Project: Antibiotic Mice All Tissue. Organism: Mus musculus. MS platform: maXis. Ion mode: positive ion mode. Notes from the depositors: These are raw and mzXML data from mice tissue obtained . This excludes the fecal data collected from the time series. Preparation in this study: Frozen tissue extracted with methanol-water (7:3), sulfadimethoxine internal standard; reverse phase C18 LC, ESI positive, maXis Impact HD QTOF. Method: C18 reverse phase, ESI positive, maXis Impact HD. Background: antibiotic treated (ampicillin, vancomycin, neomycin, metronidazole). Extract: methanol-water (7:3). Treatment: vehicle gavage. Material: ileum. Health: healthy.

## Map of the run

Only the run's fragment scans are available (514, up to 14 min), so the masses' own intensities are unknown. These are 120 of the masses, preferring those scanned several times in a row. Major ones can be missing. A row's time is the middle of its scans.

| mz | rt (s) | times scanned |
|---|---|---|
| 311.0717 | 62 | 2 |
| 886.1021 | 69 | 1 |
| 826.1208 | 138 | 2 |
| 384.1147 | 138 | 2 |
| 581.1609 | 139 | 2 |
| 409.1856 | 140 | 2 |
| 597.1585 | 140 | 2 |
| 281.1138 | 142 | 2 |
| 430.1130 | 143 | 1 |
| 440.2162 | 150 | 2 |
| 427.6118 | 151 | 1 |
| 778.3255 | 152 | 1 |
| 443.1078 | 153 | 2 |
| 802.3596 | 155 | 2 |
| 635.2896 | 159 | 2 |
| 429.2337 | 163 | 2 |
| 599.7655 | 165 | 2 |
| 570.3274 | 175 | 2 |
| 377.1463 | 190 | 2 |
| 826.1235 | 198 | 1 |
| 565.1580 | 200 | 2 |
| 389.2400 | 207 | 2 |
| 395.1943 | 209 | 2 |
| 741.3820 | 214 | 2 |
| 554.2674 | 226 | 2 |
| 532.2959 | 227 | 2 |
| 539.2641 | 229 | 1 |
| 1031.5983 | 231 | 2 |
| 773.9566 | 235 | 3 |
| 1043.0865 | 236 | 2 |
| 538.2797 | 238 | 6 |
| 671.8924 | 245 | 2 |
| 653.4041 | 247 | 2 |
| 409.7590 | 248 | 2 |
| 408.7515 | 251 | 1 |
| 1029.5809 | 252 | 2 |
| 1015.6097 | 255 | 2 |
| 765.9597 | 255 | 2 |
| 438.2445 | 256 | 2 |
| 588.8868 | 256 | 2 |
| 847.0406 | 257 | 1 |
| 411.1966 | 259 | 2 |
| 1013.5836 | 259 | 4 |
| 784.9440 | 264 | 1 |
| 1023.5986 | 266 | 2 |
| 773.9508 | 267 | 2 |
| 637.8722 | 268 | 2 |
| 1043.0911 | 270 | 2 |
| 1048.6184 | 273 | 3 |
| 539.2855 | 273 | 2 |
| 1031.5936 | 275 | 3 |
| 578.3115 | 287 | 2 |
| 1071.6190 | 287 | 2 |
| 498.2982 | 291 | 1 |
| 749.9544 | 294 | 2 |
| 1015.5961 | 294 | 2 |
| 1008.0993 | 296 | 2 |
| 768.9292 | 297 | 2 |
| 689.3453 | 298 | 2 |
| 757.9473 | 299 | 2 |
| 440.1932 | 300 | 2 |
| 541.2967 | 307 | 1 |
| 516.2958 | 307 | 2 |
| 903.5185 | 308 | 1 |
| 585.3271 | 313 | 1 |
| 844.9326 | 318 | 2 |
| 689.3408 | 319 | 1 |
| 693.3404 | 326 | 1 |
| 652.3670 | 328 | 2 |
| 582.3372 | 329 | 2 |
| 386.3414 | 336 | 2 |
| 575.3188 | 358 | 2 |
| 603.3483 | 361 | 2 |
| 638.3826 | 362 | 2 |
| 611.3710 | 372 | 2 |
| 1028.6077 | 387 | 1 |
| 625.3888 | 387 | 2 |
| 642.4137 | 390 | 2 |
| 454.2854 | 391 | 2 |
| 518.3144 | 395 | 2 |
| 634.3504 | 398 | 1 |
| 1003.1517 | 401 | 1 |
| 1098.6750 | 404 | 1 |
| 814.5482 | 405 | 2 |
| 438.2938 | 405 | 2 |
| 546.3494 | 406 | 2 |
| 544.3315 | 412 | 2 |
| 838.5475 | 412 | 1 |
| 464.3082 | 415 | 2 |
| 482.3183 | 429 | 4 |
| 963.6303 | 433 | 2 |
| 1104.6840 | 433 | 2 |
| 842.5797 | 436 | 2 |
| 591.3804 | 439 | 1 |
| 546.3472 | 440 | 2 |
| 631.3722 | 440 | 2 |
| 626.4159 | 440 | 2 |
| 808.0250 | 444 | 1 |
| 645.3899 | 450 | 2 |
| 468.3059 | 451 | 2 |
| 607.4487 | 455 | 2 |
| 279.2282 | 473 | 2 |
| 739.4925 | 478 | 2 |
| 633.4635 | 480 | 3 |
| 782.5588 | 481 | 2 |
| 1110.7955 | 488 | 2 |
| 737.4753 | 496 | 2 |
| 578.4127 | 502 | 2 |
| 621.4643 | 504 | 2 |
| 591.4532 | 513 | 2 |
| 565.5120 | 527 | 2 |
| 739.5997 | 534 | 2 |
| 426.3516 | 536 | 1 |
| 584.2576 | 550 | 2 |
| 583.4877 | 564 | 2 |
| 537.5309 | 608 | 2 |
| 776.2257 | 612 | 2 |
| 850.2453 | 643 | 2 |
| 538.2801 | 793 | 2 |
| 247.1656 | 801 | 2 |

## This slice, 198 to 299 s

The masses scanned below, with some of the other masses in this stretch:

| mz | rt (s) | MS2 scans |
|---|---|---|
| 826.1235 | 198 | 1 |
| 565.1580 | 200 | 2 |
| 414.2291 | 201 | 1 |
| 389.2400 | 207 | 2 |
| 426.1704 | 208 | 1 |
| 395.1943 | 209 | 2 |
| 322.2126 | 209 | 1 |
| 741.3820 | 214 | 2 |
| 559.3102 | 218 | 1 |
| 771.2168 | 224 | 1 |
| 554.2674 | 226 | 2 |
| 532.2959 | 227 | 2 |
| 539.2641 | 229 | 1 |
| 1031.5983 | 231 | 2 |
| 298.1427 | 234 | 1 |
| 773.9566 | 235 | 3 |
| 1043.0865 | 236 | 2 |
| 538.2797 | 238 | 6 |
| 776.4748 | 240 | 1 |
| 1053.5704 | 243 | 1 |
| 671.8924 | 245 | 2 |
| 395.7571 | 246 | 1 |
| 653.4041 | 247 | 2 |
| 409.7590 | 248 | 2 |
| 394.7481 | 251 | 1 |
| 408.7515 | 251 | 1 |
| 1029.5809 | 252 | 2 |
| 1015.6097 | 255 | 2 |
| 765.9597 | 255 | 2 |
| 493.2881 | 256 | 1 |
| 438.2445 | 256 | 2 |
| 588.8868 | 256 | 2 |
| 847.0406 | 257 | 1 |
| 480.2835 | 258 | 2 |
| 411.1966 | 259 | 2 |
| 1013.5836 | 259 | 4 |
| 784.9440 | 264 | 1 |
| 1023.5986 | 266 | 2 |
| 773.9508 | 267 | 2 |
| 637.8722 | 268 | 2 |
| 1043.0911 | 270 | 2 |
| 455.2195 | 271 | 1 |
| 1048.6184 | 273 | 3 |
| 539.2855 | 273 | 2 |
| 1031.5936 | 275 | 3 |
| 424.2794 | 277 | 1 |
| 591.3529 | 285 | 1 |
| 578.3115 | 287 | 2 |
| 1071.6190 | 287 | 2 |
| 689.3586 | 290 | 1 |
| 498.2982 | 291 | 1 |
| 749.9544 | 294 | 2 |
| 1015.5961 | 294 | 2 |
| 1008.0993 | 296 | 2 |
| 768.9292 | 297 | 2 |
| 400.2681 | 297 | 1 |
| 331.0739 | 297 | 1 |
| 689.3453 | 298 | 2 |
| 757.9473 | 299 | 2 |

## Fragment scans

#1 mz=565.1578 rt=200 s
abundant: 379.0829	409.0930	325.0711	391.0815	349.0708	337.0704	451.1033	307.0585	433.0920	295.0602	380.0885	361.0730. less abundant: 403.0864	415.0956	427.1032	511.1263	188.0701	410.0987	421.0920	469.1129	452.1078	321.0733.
The ion is C26H29O14+.
Fragment ions:
- 511.1263 = C26H23O11+ (loss of 3 H2O)
- 469.1129 = C24H21O10+
- 451.1033 = C24H19O9+
- 433.0920 = C24H17O8+
- 427.1032 = C22H19O9+
- 421.0920 = C23H17O8+
- 403.0864 = C16H19O12+
- 361.0730 = C14H17O11+
- 337.0704 = C19H13O6+
- 325.0711 = C18H13O6+
- 321.0733 = C19H13O5+
- 307.0585 = C18H11O5+
- 295.0602 = C17H11O5+

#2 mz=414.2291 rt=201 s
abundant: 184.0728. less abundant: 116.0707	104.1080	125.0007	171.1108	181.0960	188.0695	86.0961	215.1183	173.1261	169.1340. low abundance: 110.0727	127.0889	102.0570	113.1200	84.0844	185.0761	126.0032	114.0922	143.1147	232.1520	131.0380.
Small ions: 169.1340 C9H17N2O+, 116.0707 C5H10NO2+, 86.0961 C5H12N+. Formula: undetermined. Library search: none.

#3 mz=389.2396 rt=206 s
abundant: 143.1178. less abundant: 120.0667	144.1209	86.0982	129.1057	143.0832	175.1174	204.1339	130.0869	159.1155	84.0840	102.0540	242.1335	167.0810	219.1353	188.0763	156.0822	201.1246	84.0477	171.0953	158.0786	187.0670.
Small ions: 130.0869 C6H12NO2+, 102.0540 C4H8NO2+. Formula: undetermined. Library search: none.

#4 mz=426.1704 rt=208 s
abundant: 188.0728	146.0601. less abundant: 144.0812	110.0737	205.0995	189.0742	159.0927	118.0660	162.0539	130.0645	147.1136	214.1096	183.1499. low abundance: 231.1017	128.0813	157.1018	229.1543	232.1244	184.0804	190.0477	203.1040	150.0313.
Small ions: 144.0812 C10H10N+, 130.0645 C9H8N+, 118.0660 C8H8N+. Formula: undetermined. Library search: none.

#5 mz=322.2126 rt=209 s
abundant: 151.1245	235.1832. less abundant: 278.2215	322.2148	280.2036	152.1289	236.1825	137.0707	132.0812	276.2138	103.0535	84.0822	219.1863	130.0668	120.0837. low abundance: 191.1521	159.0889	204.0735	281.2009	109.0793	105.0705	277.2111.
Neutral losses: C2H2O to 280.2036, CO2 to 278.2215. Small ions: 132.0812 C9H10N+, 103.0535 C8H7+. Tentative formulas, best first: C15H33NO4P+ 0.25. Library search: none.

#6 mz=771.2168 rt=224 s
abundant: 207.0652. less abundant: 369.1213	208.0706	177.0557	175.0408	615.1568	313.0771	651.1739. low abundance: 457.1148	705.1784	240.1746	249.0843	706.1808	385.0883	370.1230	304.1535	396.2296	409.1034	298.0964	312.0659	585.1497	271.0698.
Tentative composition C37H39O18+. This scan alone may not settle the call.
Fragment ions:
- 705.1784 = C36H33O15+
- 651.1739 = C33H31O14+
- 615.1568 = C26H31O17+
- 385.0883 = C20H17O8+
- 313.0771 = C10H17O11+
- 207.0652 = C11H11O4+

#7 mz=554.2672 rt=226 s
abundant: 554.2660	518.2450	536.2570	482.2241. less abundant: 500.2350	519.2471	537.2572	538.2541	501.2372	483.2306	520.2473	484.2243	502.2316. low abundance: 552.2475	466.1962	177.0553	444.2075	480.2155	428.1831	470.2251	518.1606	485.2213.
Neutral losses: H2O to 536.2570, 2 H2O to 518.2450, 3 H2O to 500.2350. Formula: undetermined. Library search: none.

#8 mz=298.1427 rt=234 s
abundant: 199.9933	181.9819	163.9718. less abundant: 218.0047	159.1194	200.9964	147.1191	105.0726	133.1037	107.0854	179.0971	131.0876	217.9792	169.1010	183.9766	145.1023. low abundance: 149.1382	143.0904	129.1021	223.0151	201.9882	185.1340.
Small ions: 169.1010 C13H13+, 107.0854 C8H11+. Formula: undetermined. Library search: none.

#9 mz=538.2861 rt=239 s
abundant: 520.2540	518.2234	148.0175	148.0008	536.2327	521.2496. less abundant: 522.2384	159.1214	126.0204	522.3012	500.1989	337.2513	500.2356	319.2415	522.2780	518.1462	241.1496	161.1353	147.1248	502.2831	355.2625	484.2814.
Small ions: 147.1248 C5H15N4O+. Formula: undetermined. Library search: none.

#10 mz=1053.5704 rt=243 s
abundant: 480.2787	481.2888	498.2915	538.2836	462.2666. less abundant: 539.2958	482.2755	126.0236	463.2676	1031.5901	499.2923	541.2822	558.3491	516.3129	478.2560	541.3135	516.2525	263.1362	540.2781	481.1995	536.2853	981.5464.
The ion is C52H90N2NaO14S2+.
Fragment ions:
- 263.1362 = C12H20N2NaO3+
- 126.0236 = C5H6N2S+•

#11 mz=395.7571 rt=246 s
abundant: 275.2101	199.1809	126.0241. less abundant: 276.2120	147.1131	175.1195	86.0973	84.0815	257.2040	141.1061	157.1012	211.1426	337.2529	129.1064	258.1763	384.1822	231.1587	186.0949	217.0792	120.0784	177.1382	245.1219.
Small ions: 157.1012 C12H13+, 86.0973 C5H12N+, 84.0815 C5H10N+. Formula: undetermined. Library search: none.

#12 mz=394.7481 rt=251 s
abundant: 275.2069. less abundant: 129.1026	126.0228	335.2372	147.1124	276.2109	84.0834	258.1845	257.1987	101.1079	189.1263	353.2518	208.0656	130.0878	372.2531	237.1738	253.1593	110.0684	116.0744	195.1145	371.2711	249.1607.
Small ions: 129.1026 C6H13N2O+, 101.1079 C5H13N2+. Formula: undetermined. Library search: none.

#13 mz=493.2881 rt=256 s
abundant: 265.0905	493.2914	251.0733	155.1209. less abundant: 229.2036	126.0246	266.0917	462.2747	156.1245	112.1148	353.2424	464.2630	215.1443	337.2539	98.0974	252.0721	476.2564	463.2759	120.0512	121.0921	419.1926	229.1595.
Small ions: 98.0974 C6H12N+. Formula: undetermined. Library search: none.

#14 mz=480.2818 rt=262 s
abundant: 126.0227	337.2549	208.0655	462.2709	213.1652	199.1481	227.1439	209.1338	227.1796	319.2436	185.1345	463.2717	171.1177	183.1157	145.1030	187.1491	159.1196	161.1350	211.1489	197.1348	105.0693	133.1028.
Neutral losses: H2O to 462.2709. Small ions: 171.1177 C13H15+, 105.0693 C8H9+. Formula: undetermined. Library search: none.

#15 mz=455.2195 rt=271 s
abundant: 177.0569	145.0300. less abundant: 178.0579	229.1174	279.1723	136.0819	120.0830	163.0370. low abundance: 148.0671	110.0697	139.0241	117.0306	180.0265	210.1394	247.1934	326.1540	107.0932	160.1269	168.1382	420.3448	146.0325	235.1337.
Ion C25H31N2O6+, likely [M+H]+ of C25H30N2O6; structure open.
Fragment ions:
- 279.1723 = C20H23O+
- 229.1174 = C10H17N2O4+
- 177.0569 = C13H7N+•
Structure candidates for C25H30N2O6 [M+H]+, most likely first:
- COc1cc(C=CC(=O)NCCCCCNC(=O)C=Cc2ccc(O)c(OC)c2)ccc1O (in silico), p=21%
- not listed, p=79%

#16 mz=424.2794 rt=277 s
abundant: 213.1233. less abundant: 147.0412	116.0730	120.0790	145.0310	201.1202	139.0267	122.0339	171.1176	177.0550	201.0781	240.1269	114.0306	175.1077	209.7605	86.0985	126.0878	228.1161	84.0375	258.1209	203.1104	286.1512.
Small ions: 171.1176 C13H15+. Formula: undetermined. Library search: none.

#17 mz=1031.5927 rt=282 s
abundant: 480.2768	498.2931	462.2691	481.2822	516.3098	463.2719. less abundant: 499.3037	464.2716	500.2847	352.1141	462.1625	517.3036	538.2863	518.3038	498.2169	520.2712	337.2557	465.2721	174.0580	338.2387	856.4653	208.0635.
Tentative composition C52H91N2O14S2+. This scan alone may not settle the call.
Fragment ions:
- 856.4653 = C44H74NO11S2+
- 352.1141 = C24H18NS+
- 208.0635 = C7H14NO4S+
- 174.0580 = C7H12NO2S+

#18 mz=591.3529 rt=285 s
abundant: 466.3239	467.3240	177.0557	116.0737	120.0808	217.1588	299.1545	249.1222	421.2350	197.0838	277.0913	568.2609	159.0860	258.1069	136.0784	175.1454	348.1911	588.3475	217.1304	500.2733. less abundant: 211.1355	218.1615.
Small ions: 120.0808 C8H10N+. Formula: undetermined. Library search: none.

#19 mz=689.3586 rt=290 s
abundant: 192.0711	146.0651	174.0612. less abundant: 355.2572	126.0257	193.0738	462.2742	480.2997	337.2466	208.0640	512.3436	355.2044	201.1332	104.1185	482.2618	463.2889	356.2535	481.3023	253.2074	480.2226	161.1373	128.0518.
Small ions: 104.1185 C4H14N3+. Formula: undetermined. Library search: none.

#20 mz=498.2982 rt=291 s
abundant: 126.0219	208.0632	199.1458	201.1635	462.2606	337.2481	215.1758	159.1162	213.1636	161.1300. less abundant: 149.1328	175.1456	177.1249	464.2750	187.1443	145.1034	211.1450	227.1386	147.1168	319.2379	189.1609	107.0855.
Small ions: 159.1162 C12H15+, 149.1328 C11H17+, 147.1168 C11H15+, 107.0855 C8H11+. Formula: undetermined. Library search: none.

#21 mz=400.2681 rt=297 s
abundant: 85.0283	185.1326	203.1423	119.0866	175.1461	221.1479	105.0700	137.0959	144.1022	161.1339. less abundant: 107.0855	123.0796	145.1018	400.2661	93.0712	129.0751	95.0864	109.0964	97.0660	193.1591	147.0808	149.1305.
acylcarnitine; CAR 14:2;O2; C21H37NO6; [M+H]+. Only the carbons, unsaturation and extra oxygens of the chain are known.
Fragment ions:
- 400.2661 = C21H38NO6+ (precursor)
- 203.1423 = C14H19O+
- 193.1591 = C13H21O+
- 185.1326 = C14H17+
- 147.0808 = C10H11O+
- 145.1018 = C11H13+
- 144.1022 = C7H14NO2+
- 137.0959 = C9H13O+
- 123.0796 = C8H11O+
- 107.0855 = C8H11+
- 105.0700 = C8H9+
- 95.0864 = C7H11+
- 85.0283 = C4H5O2+

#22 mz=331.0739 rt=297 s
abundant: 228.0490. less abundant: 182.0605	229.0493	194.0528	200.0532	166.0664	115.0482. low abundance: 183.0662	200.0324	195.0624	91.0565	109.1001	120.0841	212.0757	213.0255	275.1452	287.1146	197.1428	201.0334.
Tentative composition C16H15N2O4S+.
Fragment ions:
- 229.0493 = C13H9O4+
- 228.0490 = C13H10NOS+
- 200.0532 = C12H10NS+
- 200.0324 = C11H6NO3+
- 182.0605 = C12H8NO+

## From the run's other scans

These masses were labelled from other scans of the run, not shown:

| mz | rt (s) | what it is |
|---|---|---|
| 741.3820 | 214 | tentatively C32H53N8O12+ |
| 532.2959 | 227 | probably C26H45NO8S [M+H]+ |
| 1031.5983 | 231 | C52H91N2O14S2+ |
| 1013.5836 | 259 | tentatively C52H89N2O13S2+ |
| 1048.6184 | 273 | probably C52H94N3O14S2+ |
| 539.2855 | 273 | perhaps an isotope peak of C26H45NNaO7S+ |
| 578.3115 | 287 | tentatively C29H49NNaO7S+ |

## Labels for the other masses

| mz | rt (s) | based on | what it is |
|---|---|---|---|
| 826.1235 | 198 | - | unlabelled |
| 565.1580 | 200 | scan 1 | C26H29O14+ |
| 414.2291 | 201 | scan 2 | unlabelled |
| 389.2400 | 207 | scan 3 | unlabelled |
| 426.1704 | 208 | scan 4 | unlabelled |
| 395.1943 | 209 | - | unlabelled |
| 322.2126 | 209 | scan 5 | unlabelled |
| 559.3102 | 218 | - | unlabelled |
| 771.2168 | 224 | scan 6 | tentatively C37H39O18+ |
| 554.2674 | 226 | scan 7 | unlabelled |
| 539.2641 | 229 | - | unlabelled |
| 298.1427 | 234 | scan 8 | unlabelled |
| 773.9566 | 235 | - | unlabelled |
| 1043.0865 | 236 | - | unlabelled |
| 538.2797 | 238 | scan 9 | unlabelled |
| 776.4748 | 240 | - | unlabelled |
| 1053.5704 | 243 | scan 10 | C52H90N2NaO14S2+ |
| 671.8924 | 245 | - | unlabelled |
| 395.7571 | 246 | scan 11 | unlabelled |
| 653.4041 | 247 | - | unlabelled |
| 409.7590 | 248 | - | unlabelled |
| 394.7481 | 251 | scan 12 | unlabelled |
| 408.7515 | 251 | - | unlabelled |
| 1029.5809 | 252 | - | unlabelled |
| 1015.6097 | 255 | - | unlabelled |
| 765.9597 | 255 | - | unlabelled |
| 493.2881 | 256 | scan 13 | unlabelled |
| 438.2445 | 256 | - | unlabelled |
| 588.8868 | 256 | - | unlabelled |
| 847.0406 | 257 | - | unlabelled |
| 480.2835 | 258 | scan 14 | unlabelled |
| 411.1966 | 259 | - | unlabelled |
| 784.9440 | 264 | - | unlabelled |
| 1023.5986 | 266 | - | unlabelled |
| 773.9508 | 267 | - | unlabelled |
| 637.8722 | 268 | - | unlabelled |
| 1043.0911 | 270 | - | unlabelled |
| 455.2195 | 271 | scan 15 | probably C25H30N2O6 [M+H]+ |
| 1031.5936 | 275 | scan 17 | tentatively C52H91N2O14S2+ |
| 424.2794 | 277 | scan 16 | unlabelled |
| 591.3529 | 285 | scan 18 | unlabelled |
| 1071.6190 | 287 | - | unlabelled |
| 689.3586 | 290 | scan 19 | unlabelled |
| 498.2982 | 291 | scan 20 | unlabelled |
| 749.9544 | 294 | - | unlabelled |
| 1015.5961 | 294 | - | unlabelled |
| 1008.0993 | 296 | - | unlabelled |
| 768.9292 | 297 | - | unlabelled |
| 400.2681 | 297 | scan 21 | CAR 14:2;O2, C21H37NO6 [M+H]+ |
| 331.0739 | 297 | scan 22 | tentatively C16H15N2O4S+ |
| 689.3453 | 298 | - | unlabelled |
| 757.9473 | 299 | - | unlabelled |